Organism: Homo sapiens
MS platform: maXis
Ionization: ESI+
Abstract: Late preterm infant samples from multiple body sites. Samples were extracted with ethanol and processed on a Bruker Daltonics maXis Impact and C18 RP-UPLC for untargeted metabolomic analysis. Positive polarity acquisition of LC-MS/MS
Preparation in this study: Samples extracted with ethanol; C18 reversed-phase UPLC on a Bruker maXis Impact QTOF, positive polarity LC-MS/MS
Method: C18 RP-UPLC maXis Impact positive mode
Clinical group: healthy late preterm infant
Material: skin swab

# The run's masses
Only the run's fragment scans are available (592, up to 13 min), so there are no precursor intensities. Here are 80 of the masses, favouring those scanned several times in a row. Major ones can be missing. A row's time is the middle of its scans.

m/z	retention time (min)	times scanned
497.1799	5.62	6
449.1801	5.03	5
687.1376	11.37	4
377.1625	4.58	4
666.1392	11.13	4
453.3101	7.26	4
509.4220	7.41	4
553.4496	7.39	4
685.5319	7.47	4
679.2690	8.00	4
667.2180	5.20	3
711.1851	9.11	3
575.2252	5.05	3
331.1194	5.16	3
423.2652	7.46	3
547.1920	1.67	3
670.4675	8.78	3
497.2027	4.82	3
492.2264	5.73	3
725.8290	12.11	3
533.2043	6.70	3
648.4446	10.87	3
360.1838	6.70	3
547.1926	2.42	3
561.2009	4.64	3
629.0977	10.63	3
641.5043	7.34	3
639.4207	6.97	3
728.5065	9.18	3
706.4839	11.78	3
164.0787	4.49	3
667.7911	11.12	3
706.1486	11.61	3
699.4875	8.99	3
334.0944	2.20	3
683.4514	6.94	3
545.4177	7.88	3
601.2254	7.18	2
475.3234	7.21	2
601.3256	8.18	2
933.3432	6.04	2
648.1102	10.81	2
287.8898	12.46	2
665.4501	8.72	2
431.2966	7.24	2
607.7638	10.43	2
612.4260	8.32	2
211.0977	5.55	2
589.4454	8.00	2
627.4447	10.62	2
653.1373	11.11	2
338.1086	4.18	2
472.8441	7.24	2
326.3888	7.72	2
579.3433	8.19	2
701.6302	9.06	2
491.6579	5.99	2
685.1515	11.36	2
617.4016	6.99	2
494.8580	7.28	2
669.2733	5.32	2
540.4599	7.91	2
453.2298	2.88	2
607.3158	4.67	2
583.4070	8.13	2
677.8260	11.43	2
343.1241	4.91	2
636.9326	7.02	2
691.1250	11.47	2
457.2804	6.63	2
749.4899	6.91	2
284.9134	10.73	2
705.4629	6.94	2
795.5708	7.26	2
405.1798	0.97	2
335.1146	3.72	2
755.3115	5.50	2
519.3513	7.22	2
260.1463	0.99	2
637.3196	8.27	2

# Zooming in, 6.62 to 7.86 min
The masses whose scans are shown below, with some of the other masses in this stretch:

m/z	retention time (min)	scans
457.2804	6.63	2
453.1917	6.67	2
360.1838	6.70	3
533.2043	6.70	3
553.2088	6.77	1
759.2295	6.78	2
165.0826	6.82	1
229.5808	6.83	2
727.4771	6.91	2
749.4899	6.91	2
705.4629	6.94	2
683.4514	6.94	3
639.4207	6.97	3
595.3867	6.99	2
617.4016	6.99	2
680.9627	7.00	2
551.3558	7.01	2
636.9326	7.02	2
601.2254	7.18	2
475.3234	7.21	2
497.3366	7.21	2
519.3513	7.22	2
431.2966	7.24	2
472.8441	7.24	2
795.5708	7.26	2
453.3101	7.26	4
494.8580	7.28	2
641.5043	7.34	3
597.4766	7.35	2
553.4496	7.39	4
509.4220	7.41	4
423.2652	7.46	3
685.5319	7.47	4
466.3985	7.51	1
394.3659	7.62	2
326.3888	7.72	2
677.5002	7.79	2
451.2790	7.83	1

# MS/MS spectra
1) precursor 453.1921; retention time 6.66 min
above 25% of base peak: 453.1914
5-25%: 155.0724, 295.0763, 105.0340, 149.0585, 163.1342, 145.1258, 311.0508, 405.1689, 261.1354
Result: Best ion formula, uncertain: C24H30NaO7+. This scan alone may not settle the call.
Fragment ions: 105.0340 = C7H5O+ | 155.0724 = C8H11O3+ | 163.1342 = C8H19O3+ | 261.1354 = C12H21O6+ | 295.0763 = C12H16NaO7+ | 311.0508 = C15H12NaO6+ | 405.1689 = C23H26NaO5+ | 453.1914 = precursor
Candidates for C24H30O7 [M+Na]+, with the chance of each: CC(COCCOCCOCC(C)OC(=O)c1ccccc1)OC(=O)c1ccccc1, p=0.16 | something else, p=0.84

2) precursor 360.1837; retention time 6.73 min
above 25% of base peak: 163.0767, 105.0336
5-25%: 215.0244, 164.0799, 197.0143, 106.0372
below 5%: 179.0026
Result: Best ion formula, uncertain: C20H26NO5+. This ion alone may not settle the call.
Fragment ions: 105.0336 = C7H5O+ | 163.0767 = C10H11O2+

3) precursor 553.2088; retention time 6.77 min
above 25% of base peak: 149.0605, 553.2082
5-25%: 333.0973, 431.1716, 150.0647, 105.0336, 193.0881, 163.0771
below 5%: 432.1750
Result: C28H34NaO10+; most likely C28H34O10 as [M+Na]+. No structure assigned.
Fragment ions: 105.0336 = C7H5O+ | 149.0605 = C9H9O2+ | 163.0771 = C10H11O2+ | 193.0881 = C11H13O3+ | 553.2082 = precursor

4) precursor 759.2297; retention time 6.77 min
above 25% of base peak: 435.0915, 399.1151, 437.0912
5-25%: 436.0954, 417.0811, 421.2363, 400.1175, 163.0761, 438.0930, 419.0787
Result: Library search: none. Candidate ion formulas, none certain: C40H39O15+, score 0.13.

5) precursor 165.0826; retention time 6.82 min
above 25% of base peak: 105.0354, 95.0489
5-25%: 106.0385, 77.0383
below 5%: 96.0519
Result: Best ion formula, uncertain: C10H11O2+. What was isolated is the M+2 isotope of that ion.

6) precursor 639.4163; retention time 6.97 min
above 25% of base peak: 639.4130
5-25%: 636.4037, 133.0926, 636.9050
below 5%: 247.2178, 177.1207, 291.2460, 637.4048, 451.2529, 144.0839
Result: Best ion formula, uncertain: C33H60NaO10+. This scan alone may not settle the call.

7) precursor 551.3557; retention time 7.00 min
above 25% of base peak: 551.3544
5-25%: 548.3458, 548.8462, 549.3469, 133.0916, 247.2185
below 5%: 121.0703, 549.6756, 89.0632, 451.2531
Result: Best ion formula, uncertain: C29H52NaO8+. This ion alone may not settle the call.

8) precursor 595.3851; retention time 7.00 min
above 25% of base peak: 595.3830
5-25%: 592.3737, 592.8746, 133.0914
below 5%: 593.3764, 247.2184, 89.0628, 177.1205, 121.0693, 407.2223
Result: Best ion formula, uncertain: C31H56NaO9+. This scan alone may not settle the call.

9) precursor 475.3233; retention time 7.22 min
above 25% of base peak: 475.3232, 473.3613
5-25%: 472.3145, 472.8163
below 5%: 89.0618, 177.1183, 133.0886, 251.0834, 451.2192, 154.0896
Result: Best ion formula, uncertain: C27H43N2O5+. This spectrum alone may not be enough to confirm it.

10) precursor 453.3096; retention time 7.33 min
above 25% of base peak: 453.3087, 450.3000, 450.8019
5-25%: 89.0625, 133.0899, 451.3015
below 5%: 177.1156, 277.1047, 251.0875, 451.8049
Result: Best ion formula, uncertain: C22H45O9+. This spectrum alone may not be enough to confirm it. Much of the strong signal is not assigned to this ion.

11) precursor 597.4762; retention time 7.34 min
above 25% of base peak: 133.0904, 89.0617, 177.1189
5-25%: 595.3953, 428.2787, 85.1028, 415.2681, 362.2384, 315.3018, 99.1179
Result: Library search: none. No formula scored well. Fragments with one fitting formula: 99.1179 C7H15+, 89.0617 C4H9O2+, 85.1028 C6H13+.

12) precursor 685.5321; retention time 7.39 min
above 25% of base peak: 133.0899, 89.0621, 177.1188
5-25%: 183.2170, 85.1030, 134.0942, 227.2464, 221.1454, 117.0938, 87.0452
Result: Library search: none. No formula scored well. Fragments with one fitting formula: 87.0452 C4H7O2+, 85.1030 C6H13+.

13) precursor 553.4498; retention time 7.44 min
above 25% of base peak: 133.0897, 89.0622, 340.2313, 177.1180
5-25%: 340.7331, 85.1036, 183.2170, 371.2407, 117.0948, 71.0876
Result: Best ion formula, uncertain: C28H61N2O8+. This ion alone may not settle the call. Much of the strong signal is not assigned to this ion.

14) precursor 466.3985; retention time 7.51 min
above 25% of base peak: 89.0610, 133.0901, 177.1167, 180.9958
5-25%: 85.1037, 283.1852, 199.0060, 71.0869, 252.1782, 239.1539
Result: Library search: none. No formula scored well. Fragments with one fitting formula: 89.0610 C4H9O2+, 71.0869 C5H11+.

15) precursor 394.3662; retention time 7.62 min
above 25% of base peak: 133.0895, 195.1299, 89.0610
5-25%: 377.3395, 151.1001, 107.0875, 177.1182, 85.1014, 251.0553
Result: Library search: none. No formula scored well. Mass differences fit NH3 to 377.3395. Fragments with one fitting formula: 107.0875 C8H11+, 89.0610 C4H9O2+, 85.1014 C6H13+.

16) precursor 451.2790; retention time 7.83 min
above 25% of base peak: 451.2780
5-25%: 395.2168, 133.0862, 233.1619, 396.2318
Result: Best ion formula, uncertain: C27H40NaO4+. This ion alone may not settle the call.
Fragment ions: 395.2168 = C23H32NaO4+ | 451.2780 = precursor

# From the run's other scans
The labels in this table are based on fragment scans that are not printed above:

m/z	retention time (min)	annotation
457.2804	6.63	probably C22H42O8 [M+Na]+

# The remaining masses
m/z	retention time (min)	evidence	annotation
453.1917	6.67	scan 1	tentatively C24H30NaO7+
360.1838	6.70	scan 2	tentatively C20H26NO5+
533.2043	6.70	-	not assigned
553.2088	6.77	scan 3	probably C28H34O10 [M+Na]+
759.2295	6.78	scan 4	not assigned
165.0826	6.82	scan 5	perhaps an isotope peak of C10H11O2+
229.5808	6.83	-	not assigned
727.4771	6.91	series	probably an ethoxylated polymer, one of a series with steps of C2H4O
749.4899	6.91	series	probably an ethoxylated polymer, one of a series with steps of C2H4O
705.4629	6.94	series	probably an ethoxylated polymer, one of a series with steps of C2H4O
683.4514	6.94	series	probably an ethoxylated polymer, one of a series with steps of C2H4O
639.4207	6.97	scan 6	tentatively C33H60NaO10+, in a PEG-type series, so probably a contaminant
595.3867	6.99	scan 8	tentatively C31H56NaO9+
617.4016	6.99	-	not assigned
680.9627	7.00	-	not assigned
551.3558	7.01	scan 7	tentatively C29H52NaO8+
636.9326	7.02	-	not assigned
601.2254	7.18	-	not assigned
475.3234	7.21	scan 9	tentatively C27H43N2O5+
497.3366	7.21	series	probably an ethoxylated polymer, one of a series with steps of C2H4O
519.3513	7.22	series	probably an ethoxylated polymer, one of a series with steps of C2H4O
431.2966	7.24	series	probably an ethoxylated polymer, one of a series with steps of C2H4O
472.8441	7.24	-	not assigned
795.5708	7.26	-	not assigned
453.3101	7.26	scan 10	tentatively C22H45O9+ (the spectrum may be mixed), in a PEG-type series, so probably a contaminant
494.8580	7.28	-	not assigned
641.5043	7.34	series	probably an ethoxylated polymer, one of a series with steps of C2H4O
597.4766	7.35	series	probably an ethoxylated polymer, one of a series with steps of C2H4O
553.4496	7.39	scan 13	tentatively C28H61N2O8+ (the spectrum may be mixed)
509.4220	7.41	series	probably an ethoxylated polymer, one of a series with steps of C2H4O
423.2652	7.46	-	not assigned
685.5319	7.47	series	probably an ethoxylated polymer, one of a series with steps of C2H4O
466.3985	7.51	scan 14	not assigned
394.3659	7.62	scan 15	not assigned
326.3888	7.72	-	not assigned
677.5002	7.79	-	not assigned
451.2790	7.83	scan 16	tentatively C27H40NaO4+